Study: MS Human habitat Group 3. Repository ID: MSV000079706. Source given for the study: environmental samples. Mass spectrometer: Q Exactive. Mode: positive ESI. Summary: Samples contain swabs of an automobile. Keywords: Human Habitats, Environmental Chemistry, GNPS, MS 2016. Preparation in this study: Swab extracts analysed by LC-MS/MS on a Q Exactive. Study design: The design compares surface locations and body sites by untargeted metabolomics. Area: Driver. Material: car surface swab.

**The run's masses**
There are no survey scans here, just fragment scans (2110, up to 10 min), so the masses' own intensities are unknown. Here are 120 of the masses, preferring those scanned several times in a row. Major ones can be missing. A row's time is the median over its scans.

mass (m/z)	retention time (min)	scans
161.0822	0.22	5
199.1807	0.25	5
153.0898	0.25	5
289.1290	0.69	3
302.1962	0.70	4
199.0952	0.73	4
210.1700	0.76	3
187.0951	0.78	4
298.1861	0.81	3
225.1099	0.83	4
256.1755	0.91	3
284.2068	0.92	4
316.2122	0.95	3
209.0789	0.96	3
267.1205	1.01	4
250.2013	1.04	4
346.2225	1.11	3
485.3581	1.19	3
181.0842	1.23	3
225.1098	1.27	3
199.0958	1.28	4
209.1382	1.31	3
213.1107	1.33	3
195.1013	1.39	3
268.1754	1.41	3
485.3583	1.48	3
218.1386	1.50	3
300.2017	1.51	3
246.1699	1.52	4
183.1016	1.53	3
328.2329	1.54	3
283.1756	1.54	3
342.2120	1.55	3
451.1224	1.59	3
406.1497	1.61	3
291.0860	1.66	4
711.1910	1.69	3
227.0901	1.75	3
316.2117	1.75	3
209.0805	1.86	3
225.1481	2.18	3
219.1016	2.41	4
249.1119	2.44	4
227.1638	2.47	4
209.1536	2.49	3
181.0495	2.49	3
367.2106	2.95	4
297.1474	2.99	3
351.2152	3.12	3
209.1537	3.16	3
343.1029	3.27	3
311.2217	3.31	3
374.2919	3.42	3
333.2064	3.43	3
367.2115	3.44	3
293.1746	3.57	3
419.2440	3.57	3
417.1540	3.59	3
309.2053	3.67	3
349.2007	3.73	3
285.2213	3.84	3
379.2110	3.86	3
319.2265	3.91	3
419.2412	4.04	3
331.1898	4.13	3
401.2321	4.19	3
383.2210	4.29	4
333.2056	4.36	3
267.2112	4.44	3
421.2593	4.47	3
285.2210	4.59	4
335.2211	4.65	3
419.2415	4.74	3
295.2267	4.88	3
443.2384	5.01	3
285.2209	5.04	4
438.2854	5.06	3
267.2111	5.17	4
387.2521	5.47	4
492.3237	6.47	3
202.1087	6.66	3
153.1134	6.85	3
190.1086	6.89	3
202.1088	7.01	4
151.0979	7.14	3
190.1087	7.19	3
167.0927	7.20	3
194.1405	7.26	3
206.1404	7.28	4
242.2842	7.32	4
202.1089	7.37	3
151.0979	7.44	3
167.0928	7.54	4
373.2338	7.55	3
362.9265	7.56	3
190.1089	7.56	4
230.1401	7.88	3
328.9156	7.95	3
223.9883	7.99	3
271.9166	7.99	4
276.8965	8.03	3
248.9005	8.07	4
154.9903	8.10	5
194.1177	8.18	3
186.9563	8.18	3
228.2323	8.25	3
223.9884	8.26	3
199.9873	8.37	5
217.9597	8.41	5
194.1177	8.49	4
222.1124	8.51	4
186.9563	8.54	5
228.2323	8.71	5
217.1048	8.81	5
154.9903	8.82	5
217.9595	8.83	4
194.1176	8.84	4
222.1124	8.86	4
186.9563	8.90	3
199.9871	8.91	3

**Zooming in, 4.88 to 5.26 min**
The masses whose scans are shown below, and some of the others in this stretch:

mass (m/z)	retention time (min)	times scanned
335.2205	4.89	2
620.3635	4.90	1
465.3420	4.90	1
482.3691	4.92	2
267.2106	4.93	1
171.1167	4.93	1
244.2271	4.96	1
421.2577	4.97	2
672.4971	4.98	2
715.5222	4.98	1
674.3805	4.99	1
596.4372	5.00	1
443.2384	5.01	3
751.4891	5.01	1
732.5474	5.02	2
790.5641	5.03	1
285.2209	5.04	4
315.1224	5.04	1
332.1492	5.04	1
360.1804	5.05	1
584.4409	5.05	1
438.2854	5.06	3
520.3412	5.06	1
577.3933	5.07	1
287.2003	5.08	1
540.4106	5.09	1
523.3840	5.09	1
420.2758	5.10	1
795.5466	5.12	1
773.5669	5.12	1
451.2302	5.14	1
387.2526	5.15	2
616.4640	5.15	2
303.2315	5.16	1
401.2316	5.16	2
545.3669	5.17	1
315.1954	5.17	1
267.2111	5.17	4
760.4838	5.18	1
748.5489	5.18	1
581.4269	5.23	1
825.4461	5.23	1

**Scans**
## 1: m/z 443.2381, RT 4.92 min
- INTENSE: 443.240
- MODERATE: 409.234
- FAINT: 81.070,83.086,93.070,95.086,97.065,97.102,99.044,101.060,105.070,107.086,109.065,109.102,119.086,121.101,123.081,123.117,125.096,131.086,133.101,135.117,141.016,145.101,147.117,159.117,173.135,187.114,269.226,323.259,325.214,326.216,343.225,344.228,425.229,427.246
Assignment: C24H36NaO6+; most likely C24H36O6 as [M+Na]+. No structure assigned. Another ion of the same compound would help confirm this.
Peak formulas, by exact mass: m/z 81.070 C6H9+; m/z 83.086 C6H11+; m/z 93.070 C7H9+; m/z 95.086 C7H11+; m/z 97.065 C6H9O+; m/z 97.102 C7H13+; m/z 99.044 C5H7O2+; m/z 101.060 C5H9O2+; m/z 105.070 C8H9+; m/z 107.086 C8H11+; m/z 109.065 C7H9O+; m/z 109.102 C8H13+; m/z 119.086 C9H11+; m/z 121.101 C9H13+; m/z 123.081 C8H11O+; m/z 123.117 C9H15+; m/z 125.096 C8H13O+; m/z 131.086 C10H11+; m/z 133.101 C10H13+; m/z 135.117 C10H15+; m/z 141.016 C4H6NaO4+; m/z 145.101 C11H13+; m/z 147.117 C11H15+; m/z 159.117 C12H15+; m/z 269.226 C20H29+; m/z 323.259 C20H35O3+; m/z 325.214 C20H30NaO2+; m/z 343.225 C20H32NaO3+; m/z 425.229 C24H34NaO5+ (H2O lost); m/z 443.240 C24H36NaO6+ precursor

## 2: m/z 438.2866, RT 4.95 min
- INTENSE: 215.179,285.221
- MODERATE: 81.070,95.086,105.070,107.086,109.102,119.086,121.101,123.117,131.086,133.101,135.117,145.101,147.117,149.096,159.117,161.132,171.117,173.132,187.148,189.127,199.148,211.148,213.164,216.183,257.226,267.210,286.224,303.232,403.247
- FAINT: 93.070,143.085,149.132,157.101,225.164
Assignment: C24H40NO6+; most likely C24H36O6 as [M+NH4]+. No structure assigned.
Peak formulas, by exact mass: m/z 81.070 C6H9+; m/z 93.070 C7H9+; m/z 95.086 C7H11+; m/z 105.070 C8H9+; m/z 107.086 C8H11+; m/z 109.102 C8H13+; m/z 119.086 C9H11+; m/z 121.101 C9H13+; m/z 123.117 C9H15+; m/z 131.086 C10H11+; m/z 133.101 C10H13+; m/z 135.117 C10H15+; m/z 143.085 C11H11+; m/z 145.101 C11H13+; m/z 147.117 C11H15+; m/z 149.096 C10H13O+; m/z 149.132 C11H17+; m/z 157.101 C12H13+; m/z 159.117 C12H15+; m/z 161.132 C12H17+; m/z 171.117 C13H15+; m/z 173.132 C13H17+; m/z 187.148 C14H19+; m/z 189.127 C13H17O+; m/z 199.148 C15H19+; m/z 211.148 C16H19+; m/z 213.164 C16H21+; m/z 215.179 C16H23+; m/z 225.164 C17H21+; m/z 257.226 C19H29+; m/z 285.221 C20H29O+; m/z 303.232 C20H31O2+; m/z 403.247 C24H35O5+ (H2O + NH3 lost)

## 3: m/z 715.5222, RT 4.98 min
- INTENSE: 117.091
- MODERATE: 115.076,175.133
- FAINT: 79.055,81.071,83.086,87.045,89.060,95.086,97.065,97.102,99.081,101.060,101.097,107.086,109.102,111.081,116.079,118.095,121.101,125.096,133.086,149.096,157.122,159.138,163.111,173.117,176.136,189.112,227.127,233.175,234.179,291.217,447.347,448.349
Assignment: [M+H]+ of C36H74O13; best candidate, uncertain: PPG (12), CC(O)COC(C)COC(C)COC(C)COC(C)COC(C)COC(C)COC(C)COC(C)COC(C)COC(C)COC(C)CO.
Peak formulas, by exact mass: m/z 97.065 C6H9O+; m/z 99.081 C6H11O+; m/z 101.097 C6H13O+; m/z 115.076 C6H11O2+; m/z 117.091 C6H13O2+; m/z 157.122 C9H17O2+; m/z 175.133 C9H19O3+; m/z 233.175 C12H25O4+
Ranked candidates for C36H74O13 [M+H]+: 68% PPG (12), CC(O)COC(C)COC(C)COC(C)COC(C)COC(C)COC(C)COC(C)COC(C)COC(C)COC(C)COC(C)CO; 32% not listed

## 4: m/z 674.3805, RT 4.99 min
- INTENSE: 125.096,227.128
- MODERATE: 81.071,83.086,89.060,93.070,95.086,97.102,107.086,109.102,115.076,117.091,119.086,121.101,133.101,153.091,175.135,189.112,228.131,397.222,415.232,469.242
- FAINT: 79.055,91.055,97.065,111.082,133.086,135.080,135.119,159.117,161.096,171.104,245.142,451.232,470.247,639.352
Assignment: Fragments with one fitting formula: 159.117 C12H15+, 135.080 C9H11O+, 133.101 C10H13+, 133.086 C6H13O3+, 125.096 C8H13O+, 121.101 C9H13+, 119.086 C9H11+, 117.091 C6H13O2+, 115.076 C6H11O2+, 109.102 C8H13+, 107.086 C8H11+, 97.102 C7H13+, 97.065 C6H9O+, 95.086 C7H11+, 93.070 C7H9+, 91.055 C7H7+, 89.060 C4H9O2+, 83.086 C6H11+, 81.071 C6H9+, 79.055 C6H7+. Formula: undetermined. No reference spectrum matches.

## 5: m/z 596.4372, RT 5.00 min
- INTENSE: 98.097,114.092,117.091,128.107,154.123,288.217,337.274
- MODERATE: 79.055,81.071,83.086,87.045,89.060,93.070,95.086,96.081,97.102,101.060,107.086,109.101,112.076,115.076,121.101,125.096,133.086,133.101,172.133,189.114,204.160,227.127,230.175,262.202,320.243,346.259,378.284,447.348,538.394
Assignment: Formula candidates: C30H62NO10+, score 0.54. Under C30H62NO10+: peaks explained: 538.394 C27H56NO9+, 447.348 C28H47O4+, 378.284 C19H40NO6+, 346.259 C18H36NO5+, 320.243 C16H34NO5+, 288.217 C15H30NO4+, 262.202 C13H28NO4+, 230.175 C12H24NO3+, 227.127 C12H19O4+, 204.160 C10H22NO3+, 172.133 C9H18NO2+, 154.123 C9H16NO+, 133.101 C10H13+, 133.086 C6H13O3+, 125.096 C8H13O+, 121.101 C9H13+, 117.091 C6H13O2+, 115.076 C6H11O2+, 109.101 C8H13+, 107.086 C8H11+, 101.060 C5H9O2+, 97.102 C7H13+, 95.086 C7H11+, 93.070 C7H9+, 89.060 C4H9O2+, 87.045 C4H7O2+, 83.086 C6H11+, 81.071 C6H9+, 79.055 C6H7+. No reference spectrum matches.

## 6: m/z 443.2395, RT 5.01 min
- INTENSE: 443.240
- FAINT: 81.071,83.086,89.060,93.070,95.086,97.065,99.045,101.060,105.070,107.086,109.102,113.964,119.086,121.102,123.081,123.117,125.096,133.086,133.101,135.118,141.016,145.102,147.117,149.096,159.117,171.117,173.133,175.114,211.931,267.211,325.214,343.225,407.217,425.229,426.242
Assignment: Tentative composition C24H36NaO6+.
Peak formulas, by exact mass: m/z 81.071 C6H9+; m/z 83.086 C6H11+; m/z 93.070 C7H9+; m/z 95.086 C7H11+; m/z 97.065 C6H9O+; m/z 99.045 C5H7O2+; m/z 101.060 C5H9O2+; m/z 105.070 C8H9+; m/z 107.086 C8H11+; m/z 109.102 C8H13+; m/z 119.086 C9H11+; m/z 121.102 C9H13+; m/z 123.081 C8H11O+; m/z 123.117 C9H15+; m/z 125.096 C8H13O+; m/z 133.101 C10H13+; m/z 141.016 C4H6NaO4+; m/z 145.102 C11H13+; m/z 147.117 C11H15+; m/z 149.096 C10H13O+; m/z 159.117 C12H15+; m/z 171.117 C13H15+; m/z 173.133 C13H17+; m/z 267.211 C20H27+; m/z 325.214 C20H30NaO2+; m/z 343.225 C20H32NaO3+; m/z 425.229 C24H34NaO5+ (H2O lost); m/z 443.240 C24H36NaO6+ precursor

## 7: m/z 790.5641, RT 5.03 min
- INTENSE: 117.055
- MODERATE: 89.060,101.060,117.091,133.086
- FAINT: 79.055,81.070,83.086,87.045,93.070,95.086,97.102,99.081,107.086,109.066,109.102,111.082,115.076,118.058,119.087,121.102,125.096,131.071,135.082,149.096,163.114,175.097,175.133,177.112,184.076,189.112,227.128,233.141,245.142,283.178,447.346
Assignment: Fragments with one fitting formula: 133.086 C6H13O3+, 125.096 C8H13O+, 117.091 C6H13O2+, 117.055 C5H9O3+, 101.060 C5H9O2+, 89.060 C4H9O2+, 87.045 C4H7O2+. Often a marker: 133.086 (polyethylene glycol unit), 89.060 (polyethylene glycol unit); isomers are possible. Formula: undetermined. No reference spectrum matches.

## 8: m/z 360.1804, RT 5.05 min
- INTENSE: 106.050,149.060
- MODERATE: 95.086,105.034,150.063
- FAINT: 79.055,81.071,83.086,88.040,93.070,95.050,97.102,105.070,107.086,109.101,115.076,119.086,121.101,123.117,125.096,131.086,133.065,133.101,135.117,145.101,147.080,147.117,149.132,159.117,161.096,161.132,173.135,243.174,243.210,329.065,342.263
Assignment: Composition C20H26NO5+; not identified further. This scan alone may not settle the call.
Peak formulas, by exact mass: m/z 81.071 C6H9+; m/z 93.070 C7H9+; m/z 95.086 C7H11+; m/z 105.034 C7H5O+; m/z 107.086 C8H11+; m/z 109.101 C8H13+; m/z 119.086 C9H11+; m/z 121.101 C9H13+; m/z 125.096 C8H13O+; m/z 133.101 C10H13+; m/z 135.117 C10H15+; m/z 147.080 C10H11O+; m/z 147.117 C11H15+; m/z 149.060 C9H9O2+; m/z 149.132 C11H17+; m/z 243.174 C17H23O+

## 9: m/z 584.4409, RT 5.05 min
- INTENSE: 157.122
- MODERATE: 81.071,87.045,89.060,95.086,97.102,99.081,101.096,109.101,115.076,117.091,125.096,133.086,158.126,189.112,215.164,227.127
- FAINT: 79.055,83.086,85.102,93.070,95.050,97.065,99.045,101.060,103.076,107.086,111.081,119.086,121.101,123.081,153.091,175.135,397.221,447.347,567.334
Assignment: Fragments with one fitting formula: 157.122 C9H17O2+, 133.086 C6H13O3+, 125.096 C8H13O+, 123.081 C8H11O+, 121.101 C9H13+, 119.086 C9H11+, 117.091 C6H13O2+, 115.076 C6H11O2+, 109.101 C8H13+, 107.086 C8H11+, 103.076 C5H11O2+, 101.096 C6H13O+, 101.060 C5H9O2+, 99.081 C6H11O+, 99.045 C5H7O2+, 97.102 C7H13+, 97.065 C6H9O+, 95.086 C7H11+, 93.070 C7H9+, 89.060 C4H9O2+, 87.045 C4H7O2+, 83.086 C6H11+, 81.071 C6H9+, 79.055 C6H7+. Often a marker: 89.060 (polyethylene glycol unit); isomers are possible. Formula: undetermined. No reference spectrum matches.

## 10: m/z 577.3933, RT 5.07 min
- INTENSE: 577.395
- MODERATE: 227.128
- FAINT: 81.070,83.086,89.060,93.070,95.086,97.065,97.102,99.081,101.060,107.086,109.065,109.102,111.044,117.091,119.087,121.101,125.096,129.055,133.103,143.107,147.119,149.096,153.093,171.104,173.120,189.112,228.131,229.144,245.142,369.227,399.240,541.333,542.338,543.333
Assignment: Fragments with one fitting formula: 149.096 C10H13O+, 143.107 C8H15O2+, 129.055 C6H9O3+, 125.096 C8H13O+, 121.101 C9H13+, 117.091 C6H13O2+, 111.044 C6H7O2+, 109.102 C8H13+, 109.065 C7H9O+, 107.086 C8H11+, 101.060 C5H9O2+, 99.081 C6H11O+, 97.102 C7H13+, 97.065 C6H9O+, 95.086 C7H11+, 93.070 C7H9+, 89.060 C4H9O2+, 83.086 C6H11+, 81.070 C6H9+. Often a marker: 89.060 (polyethylene glycol unit); isomers are possible. Formula: undetermined. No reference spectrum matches.

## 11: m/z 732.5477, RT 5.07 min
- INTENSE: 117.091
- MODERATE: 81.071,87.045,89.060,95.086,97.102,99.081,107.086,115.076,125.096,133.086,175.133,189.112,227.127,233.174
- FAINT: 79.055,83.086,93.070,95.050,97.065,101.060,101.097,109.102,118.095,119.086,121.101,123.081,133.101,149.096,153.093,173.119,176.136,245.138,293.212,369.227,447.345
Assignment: Elutes with scan 3, and the two masses fit one molecule, C36H74O13, as [M+H]+ there and [M+NH4]+ here. [M+NH4]+ of C36H74O13; best candidate, uncertain: PPG (12), CC(O)COC(C)COC(C)COC(C)COC(C)COC(C)COC(C)COC(C)COC(C)COC(C)COC(C)COC(C)CO.
Peak formulas, by exact mass: m/z 79.055 C6H7+; m/z 81.071 C6H9+; m/z 83.086 C6H11+; m/z 87.045 C4H7O2+; m/z 89.060 C4H9O2+; m/z 93.070 C7H9+; m/z 95.050 C6H7O+; m/z 95.086 C7H11+; m/z 97.065 C6H9O+; m/z 97.102 C7H13+; m/z 99.081 C6H11O+; m/z 101.060 C5H9O2+; m/z 101.097 C6H13O+; m/z 107.086 C8H11+; m/z 109.102 C8H13+; m/z 115.076 C6H11O2+; m/z 117.091 C6H13O2+; m/z 119.086 C9H11+; m/z 121.101 C9H13+; m/z 123.081 C8H11O+; m/z 125.096 C8H13O+; m/z 133.086 C6H13O3+; m/z 133.101 C10H13+; m/z 149.096 C10H13O+; m/z 175.133 C9H19O3+; m/z 189.112 C9H17O4+; m/z 227.127 C12H19O4+; m/z 233.174 C12H25O4+; m/z 245.138 C12H21O5+; m/z 293.212 C18H29O3+; m/z 369.227 C20H33O6+
Ranked candidates for C36H74O13 [M+NH4]+: 68% PPG (12), CC(O)COC(C)COC(C)COC(C)COC(C)COC(C)COC(C)COC(C)COC(C)COC(C)COC(C)COC(C)CO; 5% OCCCOCCCOCCCOCCCOCCCOCCCOCCCOCCCOCCCOCCCOCCCOCCCO; 27% not listed

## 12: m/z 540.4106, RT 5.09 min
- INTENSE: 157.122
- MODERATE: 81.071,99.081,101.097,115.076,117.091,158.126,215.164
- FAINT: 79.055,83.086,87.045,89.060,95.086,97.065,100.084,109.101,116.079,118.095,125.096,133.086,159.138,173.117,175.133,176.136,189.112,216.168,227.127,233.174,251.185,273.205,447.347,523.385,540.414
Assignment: C27H58NO9+; most likely C27H54O9 as [M+NH4]+. No structure assigned.
Peak formulas, by exact mass: m/z 81.071 C6H9+; m/z 97.065 C6H9O+; m/z 99.081 C6H11O+; m/z 101.097 C6H13O+; m/z 115.076 C6H11O2+; m/z 117.091 C6H13O2+; m/z 157.122 C9H17O2+; m/z 175.133 C9H19O3+; m/z 215.164 C12H23O3+; m/z 540.414 C27H58NO9+ precursor
Ranked candidates for C27H54O9 [M+NH4]+: 20% C=CCOCC(C)OCC(C)OCC(C)OCC(C)OCC(C)OCC(C)OCC(C)OCC(C)O (in silico); 80% not listed

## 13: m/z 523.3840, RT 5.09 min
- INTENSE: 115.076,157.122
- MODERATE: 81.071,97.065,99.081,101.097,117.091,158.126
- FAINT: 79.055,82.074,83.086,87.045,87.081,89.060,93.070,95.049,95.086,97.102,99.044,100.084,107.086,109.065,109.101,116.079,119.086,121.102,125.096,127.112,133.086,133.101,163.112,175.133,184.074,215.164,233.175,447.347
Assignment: Comes out with scan 12, and the two masses fit one molecule, C27H54O9, as [M+NH4]+ there and [M+H]+ here. So this ion is probably C27H55O9+.
Peak formulas, by exact mass: m/z 81.071 C6H9+; m/z 89.060 C4H9O2+; m/z 97.065 C6H9O+; m/z 99.081 C6H11O+; m/z 101.097 C6H13O+; m/z 115.076 C6H11O2+; m/z 117.091 C6H13O2+; m/z 157.122 C9H17O2+; m/z 175.133 C9H19O3+; m/z 215.164 C12H23O3+

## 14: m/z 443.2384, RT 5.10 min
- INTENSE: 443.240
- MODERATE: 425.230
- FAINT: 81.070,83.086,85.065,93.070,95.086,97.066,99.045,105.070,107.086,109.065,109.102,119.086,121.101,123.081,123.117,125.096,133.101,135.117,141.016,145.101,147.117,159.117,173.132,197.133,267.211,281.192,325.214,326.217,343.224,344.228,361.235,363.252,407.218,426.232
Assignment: Tentative composition C24H36NaO6+. Another ion of the same compound would help confirm this.
Peak formulas, by exact mass: m/z 81.070 C6H9+; m/z 83.086 C6H11+; m/z 85.065 C5H9O+; m/z 93.070 C7H9+; m/z 95.086 C7H11+; m/z 99.045 C5H7O2+; m/z 105.070 C8H9+; m/z 107.086 C8H11+; m/z 109.065 C7H9O+; m/z 109.102 C8H13+; m/z 119.086 C9H11+; m/z 121.101 C9H13+; m/z 123.081 C8H11O+; m/z 123.117 C9H15+; m/z 125.096 C8H13O+; m/z 133.101 C10H13+; m/z 135.117 C10H15+; m/z 141.016 C4H6NaO4+; m/z 145.101 C11H13+; m/z 147.117 C11H15+; m/z 159.117 C12H15+; m/z 173.132 C13H17+; m/z 197.133 C15H17+; m/z 267.211 C20H27+; m/z 325.214 C20H30NaO2+; m/z 343.224 C20H32NaO3+; m/z 361.235 C20H34NaO4+ (C4H2O2 lost); m/z 425.230 C24H34NaO5+ (H2O lost); m/z 443.240 C24H36NaO6+ precursor

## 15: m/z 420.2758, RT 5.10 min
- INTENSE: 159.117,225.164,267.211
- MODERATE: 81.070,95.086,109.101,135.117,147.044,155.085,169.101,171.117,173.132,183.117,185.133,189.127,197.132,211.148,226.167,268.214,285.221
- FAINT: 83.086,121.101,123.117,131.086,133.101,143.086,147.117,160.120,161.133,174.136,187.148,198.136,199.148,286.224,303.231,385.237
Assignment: Fragments with one fitting formula: 173.132 C13H17+, 171.117 C13H15+, 169.101 C13H13+, 161.133 C12H17+, 159.117 C12H15+, 155.085 C12H11+, 147.117 C11H15+, 143.086 C11H11+, 135.117 C10H15+, 133.101 C10H13+, 131.086 C10H11+, 123.117 C9H15+, 121.101 C9H13+, 109.101 C8H13+, 95.086 C7H11+, 83.086 C6H11+, 81.070 C6H9+. Formula candidates: C24H38NO5+, score 0.23. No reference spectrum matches. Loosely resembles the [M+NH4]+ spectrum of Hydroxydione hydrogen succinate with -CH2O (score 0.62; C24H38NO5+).

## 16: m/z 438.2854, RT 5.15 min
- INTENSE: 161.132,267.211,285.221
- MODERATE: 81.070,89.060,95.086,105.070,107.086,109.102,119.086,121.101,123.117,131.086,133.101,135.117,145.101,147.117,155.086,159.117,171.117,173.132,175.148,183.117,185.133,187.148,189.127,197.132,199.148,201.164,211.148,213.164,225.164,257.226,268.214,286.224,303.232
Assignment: C24H40NO6+; most likely C24H36O6 as [M+NH4]+. No structure assigned.
Peak formulas, by exact mass: m/z 81.070 C6H9+; m/z 95.086 C7H11+; m/z 105.070 C8H9+; m/z 107.086 C8H11+; m/z 109.102 C8H13+; m/z 119.086 C9H11+; m/z 121.101 C9H13+; m/z 123.117 C9H15+; m/z 131.086 C10H11+; m/z 133.101 C10H13+; m/z 135.117 C10H15+; m/z 145.101 C11H13+; m/z 147.117 C11H15+; m/z 155.086 C12H11+; m/z 159.117 C12H15+; m/z 161.132 C12H17+; m/z 171.117 C13H15+; m/z 173.132 C13H17+; m/z 175.148 C13H19+; m/z 183.117 C14H15+; m/z 185.133 C14H17+; m/z 187.148 C14H19+; m/z 189.127 C13H17O+; m/z 197.132 C15H17+; m/z 199.148 C15H19+; m/z 201.164 C15H21+; m/z 211.148 C16H19+; m/z 213.164 C16H21+; m/z 225.164 C17H21+; m/z 257.226 C19H29+; m/z 285.221 C20H29O+; m/z 303.232 C20H31O2+

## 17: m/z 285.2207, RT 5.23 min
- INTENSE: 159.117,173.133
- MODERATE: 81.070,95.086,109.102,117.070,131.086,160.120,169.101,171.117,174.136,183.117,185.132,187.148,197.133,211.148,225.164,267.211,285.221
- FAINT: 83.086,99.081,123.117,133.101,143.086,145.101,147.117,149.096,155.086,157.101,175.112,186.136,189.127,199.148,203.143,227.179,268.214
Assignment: Composition C20H29O+; not identified further.
Peak formulas, by exact mass: m/z 81.070 C6H9+; m/z 83.086 C6H11+; m/z 95.086 C7H11+; m/z 99.081 C6H11O+; m/z 109.102 C8H13+; m/z 117.070 C9H9+; m/z 131.086 C10H11+; m/z 133.101 C10H13+; m/z 143.086 C11H11+; m/z 145.101 C11H13+; m/z 149.096 C10H13O+; m/z 155.086 C12H11+; m/z 159.117 C12H15+; m/z 169.101 C13H13+; m/z 171.117 C13H15+; m/z 173.133 C13H17+; m/z 175.112 C12H15O+; m/z 183.117 C14H15+; m/z 185.132 C14H17+; m/z 187.148 C14H19+ (C6H10O lost); m/z 189.127 C13H17O+ (C7H12 lost); m/z 197.133 C15H17+ (C5H12O lost); m/z 199.148 C15H19+ (C5H10O lost); m/z 203.143 C14H19O+ (C6H10 lost); m/z 211.148 C16H19+ (C4H10O lost); m/z 225.164 C17H21+ (C3H8O lost); m/z 227.179 C17H23+ (C3H6O lost); m/z 267.211 C20H27+ (H2O lost); m/z 285.221 C20H29O+ precursor

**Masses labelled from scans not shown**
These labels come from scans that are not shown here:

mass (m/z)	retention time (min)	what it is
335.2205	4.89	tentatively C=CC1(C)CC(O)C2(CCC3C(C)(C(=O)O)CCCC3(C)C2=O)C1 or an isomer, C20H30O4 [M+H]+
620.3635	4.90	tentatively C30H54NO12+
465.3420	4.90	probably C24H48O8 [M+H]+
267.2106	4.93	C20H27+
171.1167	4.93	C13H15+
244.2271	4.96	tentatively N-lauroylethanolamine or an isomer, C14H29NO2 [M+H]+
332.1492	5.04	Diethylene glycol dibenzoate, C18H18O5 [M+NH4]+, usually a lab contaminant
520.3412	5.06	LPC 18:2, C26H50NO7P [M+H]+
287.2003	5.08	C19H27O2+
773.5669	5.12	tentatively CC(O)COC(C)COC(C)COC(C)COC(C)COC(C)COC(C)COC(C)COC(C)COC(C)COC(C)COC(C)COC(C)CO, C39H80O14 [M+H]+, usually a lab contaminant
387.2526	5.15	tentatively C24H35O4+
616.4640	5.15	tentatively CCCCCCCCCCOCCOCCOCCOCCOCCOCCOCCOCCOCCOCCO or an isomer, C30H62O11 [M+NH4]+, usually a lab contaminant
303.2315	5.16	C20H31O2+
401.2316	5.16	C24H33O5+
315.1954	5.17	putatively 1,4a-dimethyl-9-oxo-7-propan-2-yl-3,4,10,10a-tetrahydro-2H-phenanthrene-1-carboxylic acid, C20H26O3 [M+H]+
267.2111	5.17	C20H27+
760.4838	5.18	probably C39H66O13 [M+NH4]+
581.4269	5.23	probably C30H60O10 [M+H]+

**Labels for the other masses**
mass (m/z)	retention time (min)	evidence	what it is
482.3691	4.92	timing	probably [M+NH4]+ of the molecule that gives 465.3420 (C24H48O8)
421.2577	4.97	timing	probably [M+H]+ of the molecule that gives 443.2384 (C24H36O6)
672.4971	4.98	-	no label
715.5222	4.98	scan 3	tentatively PPG (12), C36H74O13 [M+H]+, usually a lab contaminant
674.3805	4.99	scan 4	no label
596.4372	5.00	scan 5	no label
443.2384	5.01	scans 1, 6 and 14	probably C24H36O6 [M+Na]+
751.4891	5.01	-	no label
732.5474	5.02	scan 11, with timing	probably [M+NH4]+ of the molecule that gives 715.5222 (tentatively PPG (12)), usually a lab contaminant
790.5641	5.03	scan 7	no label
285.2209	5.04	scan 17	C20H29O+
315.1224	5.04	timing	probably [M+H]+ of the molecule that gives 332.1492 (Diethylene glycol dibenzoate), usually a lab contaminant
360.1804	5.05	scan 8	probably C20H26NO5+
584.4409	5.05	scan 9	no label
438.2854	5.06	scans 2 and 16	probably C24H36O6 [M+NH4]+
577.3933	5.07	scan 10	no label
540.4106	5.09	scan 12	probably C27H54O9 [M+NH4]+
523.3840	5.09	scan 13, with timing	probably [M+H]+ of the molecule that gives 540.4106 (C27H54O9)
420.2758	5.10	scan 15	no label
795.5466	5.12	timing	probably [M+Na]+ of the molecule that gives 773.5669 (C39H80O14), usually a lab contaminant
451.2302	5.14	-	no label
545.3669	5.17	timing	probably [M+Na]+ of the molecule that gives 540.4106 (C27H54O9)
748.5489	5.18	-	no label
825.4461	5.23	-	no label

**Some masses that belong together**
- At 4.90 min, 2 masses probably come from one molecule, C24H48O8: 465.3420 [M+H]+ and 482.3691 [M+NH4]+.
- At 4.98 min, 2 masses probably come from one molecule, tentatively PPG (12) (C36H74O13), usually a lab contaminant: 715.5222 [M+H]+ and 732.5474 [M+NH4]+.
- At 5.01 min, 2 masses probably come from one molecule, C24H36O6: 443.2384 [M+Na]+ and 421.2577 [M+H]+.
- At 5.04 min, 2 masses probably come from one molecule, Diethylene glycol dibenzoate (C18H18O5), usually a lab contaminant: 332.1492 [M+NH4]+ and 315.1224 [M+H]+.
- At 5.09 min, 3 masses probably come from one molecule, C27H54O9: 540.4106 [M+NH4]+, 523.3840 [M+H]+ and 545.3669 [M+Na]+.
- At 5.12 min, 2 masses probably come from one molecule, tentatively CC(O)COC(C)COC(C)COC(C)COC(C)COC(C)COC(C)COC(C)COC(C)COC(C)COC(C)COC(C)COC(C)CO (C39H80O14), usually a lab contaminant: 773.5669 [M+H]+ and 795.5466 [M+Na]+.